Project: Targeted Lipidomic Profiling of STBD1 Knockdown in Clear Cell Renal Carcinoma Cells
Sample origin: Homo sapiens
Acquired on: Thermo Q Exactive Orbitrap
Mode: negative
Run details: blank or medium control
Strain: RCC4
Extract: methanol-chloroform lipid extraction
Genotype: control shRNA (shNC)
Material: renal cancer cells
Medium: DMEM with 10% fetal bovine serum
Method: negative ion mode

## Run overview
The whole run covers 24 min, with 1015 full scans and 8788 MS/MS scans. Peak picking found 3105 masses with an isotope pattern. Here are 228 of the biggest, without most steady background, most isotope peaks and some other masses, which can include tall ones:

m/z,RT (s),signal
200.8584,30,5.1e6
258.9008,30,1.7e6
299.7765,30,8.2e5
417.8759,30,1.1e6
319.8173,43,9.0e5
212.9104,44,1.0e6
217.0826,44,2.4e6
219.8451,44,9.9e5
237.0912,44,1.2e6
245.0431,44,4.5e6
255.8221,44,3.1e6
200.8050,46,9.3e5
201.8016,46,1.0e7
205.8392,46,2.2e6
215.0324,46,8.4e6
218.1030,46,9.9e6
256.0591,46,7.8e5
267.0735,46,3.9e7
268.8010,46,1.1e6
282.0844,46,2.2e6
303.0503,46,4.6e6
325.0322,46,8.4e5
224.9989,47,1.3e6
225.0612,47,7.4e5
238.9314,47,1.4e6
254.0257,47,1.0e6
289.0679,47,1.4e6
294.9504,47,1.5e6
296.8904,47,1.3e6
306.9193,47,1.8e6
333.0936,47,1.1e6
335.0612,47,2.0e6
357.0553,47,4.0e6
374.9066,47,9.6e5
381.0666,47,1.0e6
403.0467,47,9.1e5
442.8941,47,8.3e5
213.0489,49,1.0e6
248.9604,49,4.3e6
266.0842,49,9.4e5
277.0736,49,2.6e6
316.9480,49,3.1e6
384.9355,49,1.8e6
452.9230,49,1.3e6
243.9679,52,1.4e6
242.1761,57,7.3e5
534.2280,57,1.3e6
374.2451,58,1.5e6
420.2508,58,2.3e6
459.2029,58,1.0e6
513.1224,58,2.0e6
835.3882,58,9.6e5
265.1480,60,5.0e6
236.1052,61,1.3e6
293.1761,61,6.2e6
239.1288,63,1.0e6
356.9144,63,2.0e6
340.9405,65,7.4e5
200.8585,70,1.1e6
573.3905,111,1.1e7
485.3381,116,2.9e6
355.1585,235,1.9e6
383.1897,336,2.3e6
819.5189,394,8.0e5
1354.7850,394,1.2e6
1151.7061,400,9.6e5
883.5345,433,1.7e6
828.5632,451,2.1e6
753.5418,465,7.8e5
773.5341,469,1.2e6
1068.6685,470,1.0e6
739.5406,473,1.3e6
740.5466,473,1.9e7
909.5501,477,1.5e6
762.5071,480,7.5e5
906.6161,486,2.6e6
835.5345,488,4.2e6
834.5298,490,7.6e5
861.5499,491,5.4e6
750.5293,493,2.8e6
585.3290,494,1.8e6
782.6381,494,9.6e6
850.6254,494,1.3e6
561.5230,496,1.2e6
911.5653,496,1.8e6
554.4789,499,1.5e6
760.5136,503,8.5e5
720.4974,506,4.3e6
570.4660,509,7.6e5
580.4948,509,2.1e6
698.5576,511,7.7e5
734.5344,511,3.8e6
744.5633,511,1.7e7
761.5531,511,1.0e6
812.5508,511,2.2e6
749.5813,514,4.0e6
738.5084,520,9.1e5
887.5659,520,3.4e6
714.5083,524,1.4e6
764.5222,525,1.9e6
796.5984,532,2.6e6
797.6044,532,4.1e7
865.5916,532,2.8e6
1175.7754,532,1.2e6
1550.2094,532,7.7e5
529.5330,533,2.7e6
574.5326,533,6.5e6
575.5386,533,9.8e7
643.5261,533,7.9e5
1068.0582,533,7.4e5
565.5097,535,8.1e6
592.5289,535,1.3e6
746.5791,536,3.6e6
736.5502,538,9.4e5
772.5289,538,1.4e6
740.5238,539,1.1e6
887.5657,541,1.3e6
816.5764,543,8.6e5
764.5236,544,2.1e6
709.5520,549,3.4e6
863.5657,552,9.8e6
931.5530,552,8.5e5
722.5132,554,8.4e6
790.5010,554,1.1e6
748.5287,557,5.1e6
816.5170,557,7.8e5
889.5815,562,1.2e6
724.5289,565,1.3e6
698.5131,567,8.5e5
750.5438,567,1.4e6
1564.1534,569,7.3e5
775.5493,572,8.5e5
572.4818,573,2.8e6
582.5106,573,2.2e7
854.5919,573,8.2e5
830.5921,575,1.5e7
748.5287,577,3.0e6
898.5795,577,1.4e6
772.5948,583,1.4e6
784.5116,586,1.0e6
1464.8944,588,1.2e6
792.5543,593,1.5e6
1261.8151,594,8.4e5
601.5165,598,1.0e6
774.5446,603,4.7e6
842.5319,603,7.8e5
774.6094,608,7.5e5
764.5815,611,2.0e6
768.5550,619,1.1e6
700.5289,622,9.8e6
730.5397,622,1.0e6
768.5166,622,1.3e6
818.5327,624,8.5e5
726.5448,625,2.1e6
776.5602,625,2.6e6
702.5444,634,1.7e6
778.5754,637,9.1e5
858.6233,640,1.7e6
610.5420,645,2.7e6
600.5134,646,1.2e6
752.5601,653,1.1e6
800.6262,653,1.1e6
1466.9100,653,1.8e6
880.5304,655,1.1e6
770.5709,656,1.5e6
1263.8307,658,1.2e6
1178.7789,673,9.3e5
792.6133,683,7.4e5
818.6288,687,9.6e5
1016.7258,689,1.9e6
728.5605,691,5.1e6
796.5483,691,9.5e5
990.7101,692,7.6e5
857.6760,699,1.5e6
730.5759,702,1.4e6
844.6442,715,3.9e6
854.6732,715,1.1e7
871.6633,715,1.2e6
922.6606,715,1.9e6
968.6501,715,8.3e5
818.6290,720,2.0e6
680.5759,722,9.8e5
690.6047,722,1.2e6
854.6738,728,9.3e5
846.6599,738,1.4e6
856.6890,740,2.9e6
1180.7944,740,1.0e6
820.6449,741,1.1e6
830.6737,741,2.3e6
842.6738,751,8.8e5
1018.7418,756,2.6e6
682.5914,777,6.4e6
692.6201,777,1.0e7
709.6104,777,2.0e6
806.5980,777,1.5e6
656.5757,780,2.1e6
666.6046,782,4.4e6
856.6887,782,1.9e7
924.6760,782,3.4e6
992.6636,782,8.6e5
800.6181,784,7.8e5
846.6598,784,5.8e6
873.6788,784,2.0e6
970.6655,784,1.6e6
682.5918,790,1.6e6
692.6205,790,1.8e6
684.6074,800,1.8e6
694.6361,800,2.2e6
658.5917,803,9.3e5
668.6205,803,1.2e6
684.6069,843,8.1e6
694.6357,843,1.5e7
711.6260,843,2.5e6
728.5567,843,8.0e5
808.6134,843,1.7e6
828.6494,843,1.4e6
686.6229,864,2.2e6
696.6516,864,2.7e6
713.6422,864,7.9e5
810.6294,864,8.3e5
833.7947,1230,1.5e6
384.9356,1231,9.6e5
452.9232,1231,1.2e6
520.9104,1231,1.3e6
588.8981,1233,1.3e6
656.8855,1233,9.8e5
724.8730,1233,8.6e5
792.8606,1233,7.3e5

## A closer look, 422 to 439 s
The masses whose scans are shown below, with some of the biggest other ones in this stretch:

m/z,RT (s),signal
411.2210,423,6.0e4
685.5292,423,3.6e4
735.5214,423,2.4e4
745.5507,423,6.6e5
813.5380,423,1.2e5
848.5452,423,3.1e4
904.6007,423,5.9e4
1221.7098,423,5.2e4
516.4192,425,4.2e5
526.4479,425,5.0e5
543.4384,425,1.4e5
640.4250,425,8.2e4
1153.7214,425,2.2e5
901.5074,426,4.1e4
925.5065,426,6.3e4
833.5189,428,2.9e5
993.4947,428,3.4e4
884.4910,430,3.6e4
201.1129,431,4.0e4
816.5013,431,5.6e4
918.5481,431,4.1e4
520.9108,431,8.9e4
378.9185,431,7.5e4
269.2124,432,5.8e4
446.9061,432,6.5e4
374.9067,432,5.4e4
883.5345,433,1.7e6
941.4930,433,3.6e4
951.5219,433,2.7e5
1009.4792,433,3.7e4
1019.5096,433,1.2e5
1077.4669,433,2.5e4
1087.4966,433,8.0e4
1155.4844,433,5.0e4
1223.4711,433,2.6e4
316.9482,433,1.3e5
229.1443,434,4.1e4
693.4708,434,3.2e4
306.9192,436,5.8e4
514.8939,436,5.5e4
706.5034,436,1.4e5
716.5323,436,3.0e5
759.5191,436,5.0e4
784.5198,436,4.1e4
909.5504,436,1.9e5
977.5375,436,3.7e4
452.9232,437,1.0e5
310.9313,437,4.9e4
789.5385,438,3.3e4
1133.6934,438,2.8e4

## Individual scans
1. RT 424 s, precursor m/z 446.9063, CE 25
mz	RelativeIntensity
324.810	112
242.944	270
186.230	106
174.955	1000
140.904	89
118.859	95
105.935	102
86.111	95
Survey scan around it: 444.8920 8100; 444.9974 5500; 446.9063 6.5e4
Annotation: Likely inorganic or metal-containing ion. (p = 0.65)

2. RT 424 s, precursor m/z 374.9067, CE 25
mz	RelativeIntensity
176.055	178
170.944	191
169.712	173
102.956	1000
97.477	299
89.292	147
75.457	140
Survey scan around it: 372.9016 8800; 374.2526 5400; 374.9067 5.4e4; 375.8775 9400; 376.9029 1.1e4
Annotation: Likely salt cluster ion: C5H5O10ClNa5-. This scan alone may not settle the call. (p = 0.95)

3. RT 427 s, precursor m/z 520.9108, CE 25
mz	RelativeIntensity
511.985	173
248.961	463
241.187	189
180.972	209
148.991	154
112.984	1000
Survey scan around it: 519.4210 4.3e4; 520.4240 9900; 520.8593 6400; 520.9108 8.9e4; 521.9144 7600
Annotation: Likely inorganic or metal-containing ion. (p = 0.80)

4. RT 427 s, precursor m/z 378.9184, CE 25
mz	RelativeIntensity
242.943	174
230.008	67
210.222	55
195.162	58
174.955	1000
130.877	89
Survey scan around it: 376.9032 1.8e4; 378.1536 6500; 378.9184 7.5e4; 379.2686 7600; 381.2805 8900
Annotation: Likely inorganic or metal-containing ion. (p = 0.65)

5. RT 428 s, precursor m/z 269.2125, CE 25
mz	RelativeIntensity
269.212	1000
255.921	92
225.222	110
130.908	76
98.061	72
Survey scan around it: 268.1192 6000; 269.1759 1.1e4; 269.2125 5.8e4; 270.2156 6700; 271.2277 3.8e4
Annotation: Best ion formula, uncertain: C16H29O3-.

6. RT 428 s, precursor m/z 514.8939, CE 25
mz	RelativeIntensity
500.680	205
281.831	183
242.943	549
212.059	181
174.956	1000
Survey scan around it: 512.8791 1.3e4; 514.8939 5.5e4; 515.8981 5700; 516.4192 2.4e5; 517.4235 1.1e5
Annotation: Likely inorganic or metal-containing ion. (p = 0.65)

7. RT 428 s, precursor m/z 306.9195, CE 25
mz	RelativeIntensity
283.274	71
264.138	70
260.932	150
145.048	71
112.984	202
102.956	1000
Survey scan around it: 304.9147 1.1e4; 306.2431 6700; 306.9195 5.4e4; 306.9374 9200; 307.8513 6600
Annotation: Likely inorganic or metal-containing ion. (p = 0.80)

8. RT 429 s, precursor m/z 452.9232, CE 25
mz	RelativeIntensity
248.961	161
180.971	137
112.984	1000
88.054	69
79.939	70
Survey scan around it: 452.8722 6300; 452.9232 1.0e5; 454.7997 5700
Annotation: Likely salt cluster ion: C7H7O14Na6-. (p = 0.91)

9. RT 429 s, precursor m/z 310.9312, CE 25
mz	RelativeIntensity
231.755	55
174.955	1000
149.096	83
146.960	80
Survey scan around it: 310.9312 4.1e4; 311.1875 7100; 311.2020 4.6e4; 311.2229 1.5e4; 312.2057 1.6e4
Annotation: Likely inorganic or metal-containing ion. (p = 0.65) The spectrum may be mixed.

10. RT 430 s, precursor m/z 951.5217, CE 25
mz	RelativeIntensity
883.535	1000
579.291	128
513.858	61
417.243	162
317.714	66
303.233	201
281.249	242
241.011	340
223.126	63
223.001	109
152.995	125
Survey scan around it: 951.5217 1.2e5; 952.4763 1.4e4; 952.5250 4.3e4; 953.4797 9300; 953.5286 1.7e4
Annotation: Likely the lipid PI 38:5 (C47H81O13P, [M-H+HCOONa]-). Another ion of the same compound would help confirm this. (p = 0.84).
Peak assignments: 281.249 = C18H33O2-; 303.233 = C20H31O2-; 417.243 = C28H33O3-; 579.291 = C25H49NaO11P-; 883.535 = C47H80O13P- loss of CHNaO2

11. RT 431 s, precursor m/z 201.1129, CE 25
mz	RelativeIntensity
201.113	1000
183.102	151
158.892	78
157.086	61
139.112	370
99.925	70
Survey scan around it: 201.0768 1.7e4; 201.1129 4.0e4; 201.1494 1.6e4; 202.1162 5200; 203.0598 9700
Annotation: Tentatively Sebacic acid, O=C(O)CCCCCCCCC(=O)O or a related isomer (C10H18O4, [M-H]-). This scan alone may not settle the call. (p = 0.55).
Structure candidates for C10H18O4 [M-H]-, most likely first: 0.39 Sebacic acid, O=C(O)CCCCCCCCC(=O)O; 0.61 none of these
Peak assignments: 139.112 = C9H15O- loss of CH2O3; 157.086 = C8H13O3- loss of C2H4O; 183.102 = C10H15O3- loss of H2O; 201.113 = C10H17O4- precursor

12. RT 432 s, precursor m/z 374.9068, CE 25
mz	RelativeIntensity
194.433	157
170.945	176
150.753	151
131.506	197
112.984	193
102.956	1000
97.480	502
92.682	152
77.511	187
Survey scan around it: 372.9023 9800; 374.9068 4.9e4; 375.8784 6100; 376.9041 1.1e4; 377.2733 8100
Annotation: Likely salt cluster ion: C5H5O10ClNa5-. (p = 0.97)

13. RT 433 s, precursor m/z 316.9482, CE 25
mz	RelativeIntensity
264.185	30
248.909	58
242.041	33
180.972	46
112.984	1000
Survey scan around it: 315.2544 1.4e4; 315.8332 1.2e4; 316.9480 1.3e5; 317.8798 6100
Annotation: Likely inorganic or metal-containing ion. (p = 0.80)

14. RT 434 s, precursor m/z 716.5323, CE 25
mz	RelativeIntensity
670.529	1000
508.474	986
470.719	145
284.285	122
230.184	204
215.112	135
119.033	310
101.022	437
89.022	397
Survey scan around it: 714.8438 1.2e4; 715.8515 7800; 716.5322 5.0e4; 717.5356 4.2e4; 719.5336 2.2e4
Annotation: Composition C39H74NO10-; not identified further.

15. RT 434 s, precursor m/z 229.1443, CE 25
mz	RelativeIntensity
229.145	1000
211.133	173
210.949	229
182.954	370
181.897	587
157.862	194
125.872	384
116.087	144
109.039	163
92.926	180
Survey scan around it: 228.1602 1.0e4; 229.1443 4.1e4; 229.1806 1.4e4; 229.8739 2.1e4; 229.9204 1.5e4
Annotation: Best ion formula, uncertain: C12H21O4-. Some main peaks are unassigned, so the spectrum may be mixed.

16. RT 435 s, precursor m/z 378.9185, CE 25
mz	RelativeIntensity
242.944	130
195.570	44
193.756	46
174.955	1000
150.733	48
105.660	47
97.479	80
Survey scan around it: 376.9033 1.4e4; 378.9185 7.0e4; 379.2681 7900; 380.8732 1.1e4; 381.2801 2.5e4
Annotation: Likely inorganic or metal-containing ion. (p = 0.80)

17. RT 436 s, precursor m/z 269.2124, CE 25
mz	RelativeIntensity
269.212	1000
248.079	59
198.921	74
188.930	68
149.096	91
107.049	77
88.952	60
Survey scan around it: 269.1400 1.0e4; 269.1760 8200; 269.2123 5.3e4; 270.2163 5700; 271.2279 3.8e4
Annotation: Best ion formula, uncertain: C16H29O3-. This scan alone may not settle the call.

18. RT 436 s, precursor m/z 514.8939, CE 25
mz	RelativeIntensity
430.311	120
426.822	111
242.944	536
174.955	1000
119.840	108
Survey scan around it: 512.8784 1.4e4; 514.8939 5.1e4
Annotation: Likely inorganic or metal-containing ion. (p = 0.65)

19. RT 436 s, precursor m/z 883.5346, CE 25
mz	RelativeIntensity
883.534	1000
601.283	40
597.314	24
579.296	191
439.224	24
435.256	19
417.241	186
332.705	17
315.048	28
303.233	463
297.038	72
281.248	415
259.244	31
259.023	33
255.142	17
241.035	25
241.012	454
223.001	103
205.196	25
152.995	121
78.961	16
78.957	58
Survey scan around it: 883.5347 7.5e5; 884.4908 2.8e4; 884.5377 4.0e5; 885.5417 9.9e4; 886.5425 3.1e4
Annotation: Elutes with scan 10, and together they fit one molecule, C47H81O13P, as [M-H+HCOONa]- there and [M-H]- here. PI 18:1_20:4, C47H81O13P, [M-H]-; phosphatidylinositol by its class-specific fragments.
Peak assignments: 152.995 = C3H6O5P-; 205.196 = C15H25-; 223.001 = C6H8O7P-; 241.012 = C6H10O8P-; 241.035 = C10H9O7-; 259.023 = C6H12O9P-; 259.244 = C19H31-; 281.248 = C18H33O2-; 297.038 = C9H14O9P-; 303.233 = C20H31O2-; 315.048 = C9H16O10P-; 417.241 = C21H38O6P-; 439.224 = C23H36O6P-; 883.534 = C47H80O13P- precursor

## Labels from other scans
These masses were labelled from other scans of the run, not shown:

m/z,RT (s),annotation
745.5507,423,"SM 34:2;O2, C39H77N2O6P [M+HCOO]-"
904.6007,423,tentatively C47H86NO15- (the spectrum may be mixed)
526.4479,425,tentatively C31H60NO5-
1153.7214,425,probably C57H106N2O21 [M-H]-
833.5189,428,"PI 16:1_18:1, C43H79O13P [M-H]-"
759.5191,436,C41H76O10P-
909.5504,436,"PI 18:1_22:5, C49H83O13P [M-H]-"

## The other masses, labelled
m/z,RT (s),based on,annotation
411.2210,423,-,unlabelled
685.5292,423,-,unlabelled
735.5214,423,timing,probably [M+Cl]- of the molecule that gives 745.5507 (SM 34:2;O2)
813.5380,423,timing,probably [M+HCOO+HCOONa]- of the molecule that gives 745.5507 (SM 34:2;O2)
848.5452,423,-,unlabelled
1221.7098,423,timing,probably [M-H+HCOONa]- of the molecule that gives 1153.7214 (C57H106N2O21)
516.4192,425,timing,probably [M+Cl]- of the molecule that gives 526.4479 (tentatively C30H59NO3)
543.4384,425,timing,probably [M+NO3]- of the molecule that gives 526.4479 (tentatively C30H59NO3)
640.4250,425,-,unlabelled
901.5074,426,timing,probably [M-H+HCOONa]- of the molecule that gives 833.5189 (PI 16:1_18:1)
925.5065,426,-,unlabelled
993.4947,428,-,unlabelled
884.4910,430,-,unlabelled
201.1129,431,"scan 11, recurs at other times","tentatively Sebacic acid or an isomer, C10H18O4 [M-H]- (perhaps background, or a peak's tail)"
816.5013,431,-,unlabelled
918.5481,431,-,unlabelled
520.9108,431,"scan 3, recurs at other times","probably an inorganic or metal-containing ion (perhaps background, or a peak's tail)"
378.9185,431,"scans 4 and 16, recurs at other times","probably an inorganic or metal-containing ion (perhaps background, or a peak's tail)"
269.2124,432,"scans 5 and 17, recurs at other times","tentatively C16H29O3- (perhaps background, or a peak's tail)"
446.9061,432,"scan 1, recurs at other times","probably an inorganic or metal-containing ion (perhaps background, or a peak's tail)"
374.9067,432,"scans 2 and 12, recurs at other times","probably a salt cluster ion (perhaps background, or a peak's tail)"
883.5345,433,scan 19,"PI 18:1_20:4, C47H81O13P [M-H]-"
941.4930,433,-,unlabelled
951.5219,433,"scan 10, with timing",probably [M-H+HCOONa]- of the molecule that gives 883.5345 (PI 18:1_20:4)
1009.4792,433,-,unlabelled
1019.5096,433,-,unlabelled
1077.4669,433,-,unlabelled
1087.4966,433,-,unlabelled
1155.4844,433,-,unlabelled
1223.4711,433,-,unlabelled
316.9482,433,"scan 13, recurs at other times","probably an inorganic or metal-containing ion (perhaps background, or a peak's tail)"
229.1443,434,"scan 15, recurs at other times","tentatively C12H21O4- (the spectrum may be mixed) (perhaps background, or a peak's tail)"
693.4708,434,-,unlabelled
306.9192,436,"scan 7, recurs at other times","probably an inorganic or metal-containing ion (perhaps background, or a peak's tail)"
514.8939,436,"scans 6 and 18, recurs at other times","probably an inorganic or metal-containing ion (perhaps background, or a peak's tail)"
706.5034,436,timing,probably [M+Cl]- of the molecule that gives 716.5323 (C38H73NO8)
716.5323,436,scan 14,"probably C39H74NO10-, which with 706.5034 and 784.5198 fits [M+HCOO]- of C38H73NO8"
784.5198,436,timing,probably [M+HCOO+HCOONa]- of the molecule that gives 716.5323 (C38H73NO8)
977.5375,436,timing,probably [M-H+HCOONa]- of the molecule that gives 909.5504 (PI 18:1_22:5)
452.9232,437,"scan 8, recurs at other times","probably a salt cluster ion (perhaps background, or a peak's tail)"
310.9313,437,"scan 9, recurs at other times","probably an inorganic or metal-containing ion (perhaps background, or a peak's tail)"
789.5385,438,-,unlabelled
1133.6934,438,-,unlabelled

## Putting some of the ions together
- At 423 s, 3 masses probably come from one molecule, SM 34:2;O2 (C39H77N2O6P): 745.5507 [M+HCOO]-, 735.5214 [M+Cl]- and 813.5380 [M+HCOO+HCOONa]-.
- At 425 s, 2 masses probably come from one molecule, C57H106N2O21: 1153.7214 [M-H]- and 1221.7098 [M-H+HCOONa]-.
- At 425 s, 3 masses probably come from one molecule, C30H59NO3: 526.4479 [M+HCOO]-, 516.4192 [M+Cl]- and 543.4384 [M+NO3]-.
- At 428 s, 2 masses probably come from one molecule, PI 16:1_18:1 (C43H79O13P): 833.5189 [M-H]- and 901.5074 [M-H+HCOONa]-.
- At 433 s, 2 masses probably come from one molecule, PI 18:1_20:4 (C47H81O13P): 883.5345 [M-H]- and 951.5219 [M-H+HCOONa]-.
- At 436 s, 2 masses probably come from one molecule, PI 18:1_22:5 (C49H83O13P): 909.5504 [M-H]- and 977.5375 [M-H+HCOONa]-.
- At 436 s, 3 masses probably come from one molecule, C38H73NO8: 716.5323 [M+HCOO]-, 706.5034 [M+Cl]- and 784.5198 [M+HCOO+HCOONa]-.